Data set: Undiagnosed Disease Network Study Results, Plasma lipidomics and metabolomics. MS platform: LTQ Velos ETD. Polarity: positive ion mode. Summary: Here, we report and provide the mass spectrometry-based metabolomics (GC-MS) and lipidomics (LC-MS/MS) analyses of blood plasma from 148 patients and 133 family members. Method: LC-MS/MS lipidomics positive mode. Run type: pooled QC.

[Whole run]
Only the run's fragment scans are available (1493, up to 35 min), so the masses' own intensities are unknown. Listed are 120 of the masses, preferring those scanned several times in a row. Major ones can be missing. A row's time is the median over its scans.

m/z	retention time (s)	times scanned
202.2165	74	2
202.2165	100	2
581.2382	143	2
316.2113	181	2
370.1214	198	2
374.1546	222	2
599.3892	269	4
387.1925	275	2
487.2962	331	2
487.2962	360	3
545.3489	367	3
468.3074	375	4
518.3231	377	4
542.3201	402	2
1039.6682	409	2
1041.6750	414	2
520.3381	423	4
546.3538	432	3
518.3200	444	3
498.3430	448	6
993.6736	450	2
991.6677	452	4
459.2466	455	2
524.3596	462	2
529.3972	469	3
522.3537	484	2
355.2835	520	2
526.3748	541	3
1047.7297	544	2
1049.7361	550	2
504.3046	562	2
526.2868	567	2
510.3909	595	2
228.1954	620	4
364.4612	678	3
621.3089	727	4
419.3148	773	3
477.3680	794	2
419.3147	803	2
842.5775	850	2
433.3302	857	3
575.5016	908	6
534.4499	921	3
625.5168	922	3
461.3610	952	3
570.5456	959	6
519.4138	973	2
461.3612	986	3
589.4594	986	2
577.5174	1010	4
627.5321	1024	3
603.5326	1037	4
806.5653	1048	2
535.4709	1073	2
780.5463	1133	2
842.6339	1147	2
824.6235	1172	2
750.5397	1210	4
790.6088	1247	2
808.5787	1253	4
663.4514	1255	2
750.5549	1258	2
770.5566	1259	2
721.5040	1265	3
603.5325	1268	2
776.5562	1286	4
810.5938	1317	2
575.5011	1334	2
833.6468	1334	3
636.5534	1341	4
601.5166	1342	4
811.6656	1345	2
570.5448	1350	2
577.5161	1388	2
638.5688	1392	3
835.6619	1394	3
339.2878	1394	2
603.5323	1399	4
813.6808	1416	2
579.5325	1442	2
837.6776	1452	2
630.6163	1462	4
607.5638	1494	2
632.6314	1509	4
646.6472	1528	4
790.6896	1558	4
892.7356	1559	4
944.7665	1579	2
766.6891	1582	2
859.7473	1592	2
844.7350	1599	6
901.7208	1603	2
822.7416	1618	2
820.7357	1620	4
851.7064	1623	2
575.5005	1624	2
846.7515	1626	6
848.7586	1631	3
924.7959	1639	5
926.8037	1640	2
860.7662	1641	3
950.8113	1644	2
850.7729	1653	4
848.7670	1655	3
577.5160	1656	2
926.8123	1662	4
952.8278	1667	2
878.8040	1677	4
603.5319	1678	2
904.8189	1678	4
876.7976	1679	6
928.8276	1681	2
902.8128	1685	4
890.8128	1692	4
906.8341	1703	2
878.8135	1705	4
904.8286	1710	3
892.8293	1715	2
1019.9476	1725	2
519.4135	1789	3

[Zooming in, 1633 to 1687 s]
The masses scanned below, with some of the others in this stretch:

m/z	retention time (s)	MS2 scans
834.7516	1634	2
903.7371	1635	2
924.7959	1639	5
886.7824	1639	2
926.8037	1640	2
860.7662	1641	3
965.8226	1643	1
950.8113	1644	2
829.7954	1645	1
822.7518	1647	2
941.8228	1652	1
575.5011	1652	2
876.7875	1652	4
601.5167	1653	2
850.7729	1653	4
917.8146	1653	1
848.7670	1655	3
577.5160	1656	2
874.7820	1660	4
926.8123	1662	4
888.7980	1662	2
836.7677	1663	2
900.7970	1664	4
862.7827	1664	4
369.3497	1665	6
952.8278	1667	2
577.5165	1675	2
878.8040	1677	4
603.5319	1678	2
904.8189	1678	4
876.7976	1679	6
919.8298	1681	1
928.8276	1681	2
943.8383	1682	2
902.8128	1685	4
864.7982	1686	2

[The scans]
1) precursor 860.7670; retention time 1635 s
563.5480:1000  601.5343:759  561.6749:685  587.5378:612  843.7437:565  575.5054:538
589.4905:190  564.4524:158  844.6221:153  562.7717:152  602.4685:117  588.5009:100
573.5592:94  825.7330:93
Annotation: Lipid: TG 51:3 (C54H98O6, [M+NH4]+).
Peak formulas, by exact mass: 843.7437 C54H99O6+ (loss of NH3) | 825.7330 C54H97O5+ (loss of H2O + NH3) | 588.5009 C37H66NO4+ | 587.5378 C39H71O3+ | 575.5054 C37H67O4+ | 573.5592 C39H73O2+

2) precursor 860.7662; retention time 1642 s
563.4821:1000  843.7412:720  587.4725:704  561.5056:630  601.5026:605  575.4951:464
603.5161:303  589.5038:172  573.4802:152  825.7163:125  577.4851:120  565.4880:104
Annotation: The ion is C54H102NO6+.

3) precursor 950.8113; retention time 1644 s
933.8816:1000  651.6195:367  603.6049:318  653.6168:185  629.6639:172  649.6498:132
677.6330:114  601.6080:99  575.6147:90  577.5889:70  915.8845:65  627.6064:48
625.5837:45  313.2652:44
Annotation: Tentative composition C61H108NO6+. This scan alone may not settle the call.

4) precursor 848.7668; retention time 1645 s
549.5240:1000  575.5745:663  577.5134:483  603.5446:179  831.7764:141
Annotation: C53H102NO6+; most likely C53H98O6 as [M+NH4]+. No structure assigned. (p = 0.90).
Peak formulas, by exact mass: 575.5745 C39H75O2+ | 549.5240 C36H69O3+

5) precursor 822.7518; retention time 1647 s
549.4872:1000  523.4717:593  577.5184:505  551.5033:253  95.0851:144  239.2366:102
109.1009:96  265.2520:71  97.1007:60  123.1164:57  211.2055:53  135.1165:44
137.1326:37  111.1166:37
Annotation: triacylglycerol; TG 48:1; C51H96O6; [M+NH4]+.
Peak formulas, by exact mass: 577.5184 C37H69O4+ | 551.5033 C35H67O4+ | 549.4872 C35H65O4+ | 523.4717 C33H63O4+ | 265.2520 C18H33O+ | 239.2366 C16H31O+ | 211.2055 C14H27O+ | 135.1165 C10H15+ | 123.1164 C9H15+ | 109.1009 C8H13+ | 97.1007 C7H13+ | 95.0851 C7H11+

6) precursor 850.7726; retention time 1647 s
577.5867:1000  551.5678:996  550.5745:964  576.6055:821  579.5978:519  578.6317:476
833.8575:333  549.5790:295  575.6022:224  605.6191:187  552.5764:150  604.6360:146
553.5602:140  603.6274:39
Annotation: Tentative composition C53H102NO6+. The selected precursor is its M+2 isotope peak.

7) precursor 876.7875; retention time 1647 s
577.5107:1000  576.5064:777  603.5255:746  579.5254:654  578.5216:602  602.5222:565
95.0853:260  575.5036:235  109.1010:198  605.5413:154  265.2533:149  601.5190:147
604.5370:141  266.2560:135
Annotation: Tentative composition C55H104NO6+. The selected precursor is its M+2 isotope peak.

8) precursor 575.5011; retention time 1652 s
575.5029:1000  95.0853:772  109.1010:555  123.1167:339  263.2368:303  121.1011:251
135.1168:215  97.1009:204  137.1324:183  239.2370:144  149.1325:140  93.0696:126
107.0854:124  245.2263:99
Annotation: The ion is C37H67O4+. (p = 0.99).
Peak formulas, by exact mass: 575.5029 C37H67O4+ precursor | 263.2368 C18H31O+ | 245.2263 C18H29+ | 239.2370 C16H31O+ | 149.1325 C11H17+ | 137.1324 C10H17+ | 135.1168 C10H15+ | 123.1167 C9H15+ | 121.1011 C9H13+ | 109.1010 C8H13+ | 107.0854 C8H11+ | 97.1009 C7H13+ | 95.0853 C7H11+ | 93.0696 C7H9+

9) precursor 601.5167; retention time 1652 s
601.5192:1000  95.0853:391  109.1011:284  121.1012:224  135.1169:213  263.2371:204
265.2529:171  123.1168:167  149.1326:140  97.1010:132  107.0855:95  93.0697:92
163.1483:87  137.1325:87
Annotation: Tentative composition C39H69O4+. (p = 0.85).
Peak formulas, by exact mass: 601.5192 C39H69O4+ precursor | 265.2529 C18H33O+ | 263.2371 C18H31O+ | 163.1483 C12H19+ | 149.1326 C11H17+ | 137.1325 C10H17+ | 135.1169 C10H15+ | 123.1168 C9H15+ | 121.1012 C9H13+ | 109.1011 C8H13+ | 107.0855 C8H11+ | 97.1010 C7H13+ | 95.0853 C7H11+ | 93.0697 C7H9+

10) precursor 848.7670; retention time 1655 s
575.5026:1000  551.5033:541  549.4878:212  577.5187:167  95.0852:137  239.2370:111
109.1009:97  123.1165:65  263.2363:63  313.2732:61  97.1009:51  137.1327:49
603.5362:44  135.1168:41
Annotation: triacylglycerol; TG 50:2; C53H98O6; [M+NH4]+. Sum composition; the individual chains are not resolved.
Peak formulas, by exact mass: 603.5362 C39H71O4+ | 577.5187 C37H69O4+ | 575.5026 C37H67O4+ | 551.5033 C35H67O4+ | 549.4878 C35H65O4+ | 313.2732 C19H37O3+ | 263.2363 C18H31O+ | 239.2370 C16H31O+ | 137.1327 C10H17+ | 135.1168 C10H15+ | 123.1165 C9H15+ | 109.1009 C8H13+ | 97.1009 C7H13+ | 95.0852 C7H11+

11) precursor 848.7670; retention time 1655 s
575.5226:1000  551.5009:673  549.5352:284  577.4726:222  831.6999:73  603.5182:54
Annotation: C53H102NO6+; most likely C53H98O6 as [M+NH4]+. No structure assigned. This scan alone may not settle the call. (p = 0.90).
Peak formulas, by exact mass: 575.5226 C34H71O6+ | 551.5009 C35H67O4+

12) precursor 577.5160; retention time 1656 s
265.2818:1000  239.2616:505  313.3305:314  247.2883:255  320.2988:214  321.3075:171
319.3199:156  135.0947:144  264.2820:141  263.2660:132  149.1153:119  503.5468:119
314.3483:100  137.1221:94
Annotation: The ion is C37H69O4+. This scan alone may not settle the call. Some main peaks are unassigned, so the spectrum may be mixed.

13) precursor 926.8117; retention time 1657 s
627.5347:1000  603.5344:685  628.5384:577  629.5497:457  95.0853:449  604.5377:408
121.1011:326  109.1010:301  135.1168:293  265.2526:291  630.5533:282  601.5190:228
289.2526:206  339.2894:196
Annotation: Lipid: TG 56:5 (C59H104O6, [M+NH4]+).
Peak formulas, by exact mass: 629.5497 C41H73O4+ | 627.5347 C41H71O4+ | 603.5344 C39H71O4+ | 601.5190 C39H69O4+ | 339.2894 C21H39O3+ | 289.2526 C20H33O+ | 265.2526 C18H33O+ | 135.1168 C10H15+ | 121.1011 C9H13+ | 109.1010 C8H13+ | 95.0853 C7H11+

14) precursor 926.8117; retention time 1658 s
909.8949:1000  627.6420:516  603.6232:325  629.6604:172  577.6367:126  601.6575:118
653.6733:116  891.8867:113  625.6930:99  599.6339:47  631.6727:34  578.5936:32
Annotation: The ion is C59H108NO6+. This scan alone may not settle the call.

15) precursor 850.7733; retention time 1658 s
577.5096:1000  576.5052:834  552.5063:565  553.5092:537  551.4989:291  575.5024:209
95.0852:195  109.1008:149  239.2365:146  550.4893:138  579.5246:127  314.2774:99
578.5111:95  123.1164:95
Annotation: The ion is C53H102NO6+. The selected precursor is its M+2 isotope peak.

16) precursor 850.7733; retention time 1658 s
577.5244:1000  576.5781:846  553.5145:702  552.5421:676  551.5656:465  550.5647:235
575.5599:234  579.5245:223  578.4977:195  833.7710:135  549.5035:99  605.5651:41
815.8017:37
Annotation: The ion is C53H102NO6+. The selected precursor is its M+2 isotope peak.

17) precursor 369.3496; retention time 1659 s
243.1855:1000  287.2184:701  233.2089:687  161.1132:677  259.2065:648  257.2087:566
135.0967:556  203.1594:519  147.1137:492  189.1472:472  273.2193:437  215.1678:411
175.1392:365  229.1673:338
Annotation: The ion is C27H45+. This scan alone may not settle the call. Some main peaks are unassigned, so the spectrum may be mixed.

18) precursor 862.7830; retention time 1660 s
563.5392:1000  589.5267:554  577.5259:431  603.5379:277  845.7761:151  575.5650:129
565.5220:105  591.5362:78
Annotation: Tentative composition C54H104NO6+. (p = 0.87).
Peak formulas, by exact mass: 591.5362 C38H71O4+ | 563.5392 C37H71O3+

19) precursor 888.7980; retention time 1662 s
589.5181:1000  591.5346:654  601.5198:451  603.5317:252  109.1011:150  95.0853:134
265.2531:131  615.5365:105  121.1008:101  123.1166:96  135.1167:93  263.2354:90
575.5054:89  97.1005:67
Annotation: Level 3: TG 53:3 | C56H102O6 | [M+NH4]+.
Peak formulas, by exact mass: 615.5365 C40H71O4+ | 603.5317 C39H71O4+ | 601.5198 C39H69O4+ | 591.5346 C38H71O4+ | 589.5181 C38H69O4+ | 575.5054 C37H67O4+ | 265.2531 C18H33O+ | 263.2354 C18H31O+ | 135.1167 C10H15+ | 123.1166 C9H15+ | 121.1008 C9H13+ | 109.1011 C8H13+ | 97.1005 C7H13+ | 95.0853 C7H11+

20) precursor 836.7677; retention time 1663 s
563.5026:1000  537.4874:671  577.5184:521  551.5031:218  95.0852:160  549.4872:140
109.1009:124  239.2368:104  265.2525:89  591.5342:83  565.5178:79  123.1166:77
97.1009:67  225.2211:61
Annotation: Lipid: TG 49:1 (C52H98O6, [M+NH4]+).
Peak formulas, by exact mass: 591.5342 C38H71O4+ | 577.5184 C37H69O4+ | 565.5178 C36H69O4+ | 563.5026 C36H67O4+ | 551.5031 C35H67O4+ | 549.4872 C35H65O4+ | 537.4874 C34H65O4+ | 265.2525 C18H33O+ | 239.2368 C16H31O+ | 225.2211 C15H29O+ | 123.1166 C9H15+ | 109.1009 C8H13+ | 97.1009 C7H13+ | 95.0852 C7H11+

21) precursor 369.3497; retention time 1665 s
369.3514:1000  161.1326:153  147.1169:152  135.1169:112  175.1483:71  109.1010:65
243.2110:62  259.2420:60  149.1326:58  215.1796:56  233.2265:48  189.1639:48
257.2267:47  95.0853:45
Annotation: The ion is C27H45+. (p = 1.00).
Peak formulas, by exact mass: 369.3514 C27H45+ precursor | 259.2420 C19H31+ | 257.2267 C19H29+ | 243.2110 C18H27+ | 233.2265 C17H29+ | 215.1796 C16H23+ | 189.1639 C14H21+ | 175.1483 C13H19+ | 161.1326 C12H17+ | 149.1326 C11H17+ | 147.1169 C11H15+ | 135.1169 C10H15+ | 109.1010 C8H13+ | 95.0853 C7H11+

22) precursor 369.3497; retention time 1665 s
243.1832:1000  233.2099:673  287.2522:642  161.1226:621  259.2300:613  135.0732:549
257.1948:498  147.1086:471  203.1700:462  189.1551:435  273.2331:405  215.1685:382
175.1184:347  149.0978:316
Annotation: The ion is C27H45+. This scan alone may not settle the call. Some main peaks are unassigned, so the spectrum may be mixed.

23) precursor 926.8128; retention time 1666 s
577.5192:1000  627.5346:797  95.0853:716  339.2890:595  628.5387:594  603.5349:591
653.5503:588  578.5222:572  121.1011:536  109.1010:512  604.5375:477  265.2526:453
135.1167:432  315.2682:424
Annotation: Level 3: TG 56:5 | C59H104O6 | [M+NH4]+.
Peak formulas, by exact mass: 653.5503 C43H73O4+ | 628.5387 C41H72O4+• | 627.5346 C41H71O4+ | 603.5349 C39H71O4+ | 577.5192 C37H69O4+ | 339.2890 C21H39O3+ | 315.2682 C22H35O+ | 265.2526 C18H33O+ | 135.1167 C10H15+ | 121.1011 C9H13+ | 109.1010 C8H13+ | 95.0853 C7H11+

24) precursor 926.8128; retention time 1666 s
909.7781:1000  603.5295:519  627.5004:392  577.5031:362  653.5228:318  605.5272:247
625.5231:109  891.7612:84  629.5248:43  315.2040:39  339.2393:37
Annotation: Tentative composition C59H108NO6+.

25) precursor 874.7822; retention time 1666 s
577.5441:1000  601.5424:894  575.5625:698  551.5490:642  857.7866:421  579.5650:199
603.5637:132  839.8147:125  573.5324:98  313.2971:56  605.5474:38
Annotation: The ion is C55H104NO6+. This scan alone may not settle the call. (p = 0.97).
Peak formulas, by exact mass: 857.7866 C55H103NO5+•

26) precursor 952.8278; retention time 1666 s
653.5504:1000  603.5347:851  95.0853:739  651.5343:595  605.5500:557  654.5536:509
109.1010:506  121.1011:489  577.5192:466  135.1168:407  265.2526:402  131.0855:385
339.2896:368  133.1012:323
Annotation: [M+NH4]+ of TG 58:6, C61H106O6 (rule-based lipid annotation).
Peak formulas, by exact mass: 653.5504 C43H73O4+ | 651.5343 C43H71O4+ | 605.5500 C39H73O4+ | 603.5347 C39H71O4+ | 577.5192 C37H69O4+ | 339.2896 C21H39O3+ | 265.2526 C18H33O+ | 135.1168 C10H15+ | 133.1012 C10H13+ | 131.0855 C10H11+ | 121.1011 C9H13+ | 109.1010 C8H13+ | 95.0853 C7H11+

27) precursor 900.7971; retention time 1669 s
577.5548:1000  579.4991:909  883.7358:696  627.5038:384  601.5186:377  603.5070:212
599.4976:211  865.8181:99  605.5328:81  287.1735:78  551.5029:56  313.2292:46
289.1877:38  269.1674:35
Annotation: Tentative composition C57H106NO6+.
Peak formulas, by exact mass: 601.5186 C39H69O4+ | 579.4991 C36H67O5+ | 577.5548 C38H73O3+ | 551.5029 C35H67O4+

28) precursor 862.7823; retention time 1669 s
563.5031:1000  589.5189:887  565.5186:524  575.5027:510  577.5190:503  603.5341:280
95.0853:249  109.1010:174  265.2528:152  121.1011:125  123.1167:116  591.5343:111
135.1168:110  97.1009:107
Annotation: [M+NH4]+ of TG 51:2, C54H100O6 (rule-based lipid annotation).
Peak formulas, by exact mass: 603.5341 C39H71O4+ | 591.5343 C38H71O4+ | 589.5189 C38H69O4+ | 577.5190 C37H69O4+ | 575.5027 C37H67O4+ | 565.5186 C36H69O4+ | 563.5031 C36H67O4+ | 265.2528 C18H33O+ | 135.1168 C10H15+ | 123.1167 C9H15+ | 121.1011 C9H13+ | 109.1010 C8H13+ | 97.1009 C7H13+ | 95.0853 C7H11+

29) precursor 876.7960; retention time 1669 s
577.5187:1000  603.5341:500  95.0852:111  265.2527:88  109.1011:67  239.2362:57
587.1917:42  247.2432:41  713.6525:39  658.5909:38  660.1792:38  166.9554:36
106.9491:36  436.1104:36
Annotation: Lipid: TG 52:2 (C55H102O6, [M+NH4]+). Sum composition; the individual chains are not resolved.
Peak formulas, by exact mass: 603.5341 C39H71O4+ | 577.5187 C37H69O4+ | 265.2527 C18H33O+ | 239.2362 C16H31O+ | 109.1011 C8H13+ | 95.0852 C7H11+

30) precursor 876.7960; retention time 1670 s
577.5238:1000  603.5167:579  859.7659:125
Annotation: The ion is C55H106NO6+.

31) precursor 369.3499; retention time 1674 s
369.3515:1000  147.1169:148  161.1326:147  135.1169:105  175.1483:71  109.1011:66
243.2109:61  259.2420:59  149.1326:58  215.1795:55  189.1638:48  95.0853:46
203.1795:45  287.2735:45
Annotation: The ion is C27H45+. (p = 1.00).
Peak formulas, by exact mass: 369.3515 C27H45+ precursor | 287.2735 C21H35+ (loss of C6H10) | 259.2420 C19H31+ | 243.2109 C18H27+ | 215.1795 C16H23+ | 203.1795 C15H23+ | 189.1638 C14H21+ | 175.1483 C13H19+ | 161.1326 C12H17+ | 149.1326 C11H17+ | 147.1169 C11H15+ | 135.1169 C10H15+ | 109.1011 C8H13+ | 95.0853 C7H11+

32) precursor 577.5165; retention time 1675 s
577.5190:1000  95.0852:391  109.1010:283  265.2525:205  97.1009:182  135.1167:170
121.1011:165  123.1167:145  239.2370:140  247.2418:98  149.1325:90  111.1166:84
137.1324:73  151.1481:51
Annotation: The ion is C37H69O4+. (p = 1.00).
Peak formulas, by exact mass: 577.5190 C37H69O4+ precursor | 265.2525 C18H33O+ | 247.2418 C18H31+ | 239.2370 C16H31O+ | 151.1481 C11H19+ | 149.1325 C11H17+ | 137.1324 C10H17+ | 135.1167 C10H15+ | 123.1167 C9H15+ | 121.1011 C9H13+ | 111.1166 C8H15+ | 109.1010 C8H13+ | 97.1009 C7H13+ | 95.0852 C7H11+

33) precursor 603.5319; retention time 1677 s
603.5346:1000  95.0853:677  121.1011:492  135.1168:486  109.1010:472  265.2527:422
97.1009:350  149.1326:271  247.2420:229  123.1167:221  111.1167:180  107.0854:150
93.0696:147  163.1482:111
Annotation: The ion is C39H71O4+. (p = 1.00).
Peak formulas, by exact mass: 603.5346 C39H71O4+ precursor | 265.2527 C18H33O+ | 247.2420 C18H31+ | 163.1482 C12H19+ | 149.1326 C11H17+ | 135.1168 C10H15+ | 123.1167 C9H15+ | 121.1011 C9H13+ | 111.1167 C8H15+ | 109.1010 C8H13+ | 107.0854 C8H11+ | 97.1009 C7H13+ | 95.0853 C7H11+ | 93.0696 C7H9+

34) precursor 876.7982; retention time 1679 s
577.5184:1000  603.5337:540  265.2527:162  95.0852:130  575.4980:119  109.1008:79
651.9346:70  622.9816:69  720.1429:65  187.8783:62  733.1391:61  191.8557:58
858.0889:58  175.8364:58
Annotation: triacylglycerol; TG 52:2; C55H102O6; [M+NH4]+.
Peak formulas, by exact mass: 603.5337 C39H71O4+ | 577.5184 C37H69O4+ | 265.2527 C18H33O+ | 109.1008 C8H13+ | 95.0852 C7H11+

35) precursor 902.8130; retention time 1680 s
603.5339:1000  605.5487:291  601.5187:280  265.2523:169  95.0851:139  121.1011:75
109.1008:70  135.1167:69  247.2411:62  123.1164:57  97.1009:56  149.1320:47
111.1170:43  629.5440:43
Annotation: [M+NH4]+ of TG 54:3, C57H104O6 (rule-based lipid annotation). Sum composition; the individual chains are not resolved.
Peak formulas, by exact mass: 605.5487 C39H73O4+ | 603.5339 C39H71O4+ | 601.5187 C39H69O4+ | 265.2523 C18H33O+ | 247.2411 C18H31+ | 149.1320 C11H17+ | 135.1167 C10H15+ | 123.1164 C9H15+ | 121.1011 C9H13+ | 111.1170 C8H15+ | 109.1008 C8H13+ | 97.1009 C7H13+ | 95.0851 C7H11+

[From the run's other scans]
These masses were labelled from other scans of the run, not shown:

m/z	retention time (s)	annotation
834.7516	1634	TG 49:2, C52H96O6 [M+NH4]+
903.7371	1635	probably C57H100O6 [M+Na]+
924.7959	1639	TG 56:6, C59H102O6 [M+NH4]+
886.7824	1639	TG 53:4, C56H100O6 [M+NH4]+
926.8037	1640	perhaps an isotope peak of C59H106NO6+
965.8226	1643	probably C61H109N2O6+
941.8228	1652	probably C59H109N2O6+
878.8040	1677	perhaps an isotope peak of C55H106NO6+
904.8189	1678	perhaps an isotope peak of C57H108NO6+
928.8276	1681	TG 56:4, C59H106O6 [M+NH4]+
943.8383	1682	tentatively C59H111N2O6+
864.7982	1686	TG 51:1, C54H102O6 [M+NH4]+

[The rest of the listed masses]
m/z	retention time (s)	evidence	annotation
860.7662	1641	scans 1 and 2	TG 51:3, C54H98O6 [M+NH4]+
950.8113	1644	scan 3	tentatively C61H108NO6+
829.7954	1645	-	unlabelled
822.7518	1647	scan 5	TG 48:1, C51H96O6 [M+NH4]+
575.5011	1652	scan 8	C37H67O4+
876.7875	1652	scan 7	perhaps an isotope peak of C55H104NO6+
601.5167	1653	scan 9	tentatively C39H69O4+
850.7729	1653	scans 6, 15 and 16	perhaps an isotope peak of C53H102NO6+
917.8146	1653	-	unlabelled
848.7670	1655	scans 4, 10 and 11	TG 50:2, C53H98O6 [M+NH4]+
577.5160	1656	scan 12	probably C37H69O4+ (the spectrum may be mixed)
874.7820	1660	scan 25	probably C55H104NO6+
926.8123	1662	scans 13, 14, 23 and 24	TG 56:5, C59H104O6 [M+NH4]+
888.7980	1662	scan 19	TG 53:3, C56H102O6 [M+NH4]+
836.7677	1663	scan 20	TG 49:1, C52H98O6 [M+NH4]+
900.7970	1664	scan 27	tentatively C57H106NO6+
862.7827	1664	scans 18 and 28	TG 51:2, C54H100O6 [M+NH4]+
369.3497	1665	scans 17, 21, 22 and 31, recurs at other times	probably C27H45+ (the spectrum may be mixed) (perhaps background, or a peak's tail)
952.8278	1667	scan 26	TG 58:6, C61H106O6 [M+NH4]+
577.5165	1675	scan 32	C37H69O4+
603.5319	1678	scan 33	C39H71O4+
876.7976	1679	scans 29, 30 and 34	TG 52:2, C55H102O6 [M+NH4]+
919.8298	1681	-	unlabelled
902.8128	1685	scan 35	TG 54:3, C57H104O6 [M+NH4]+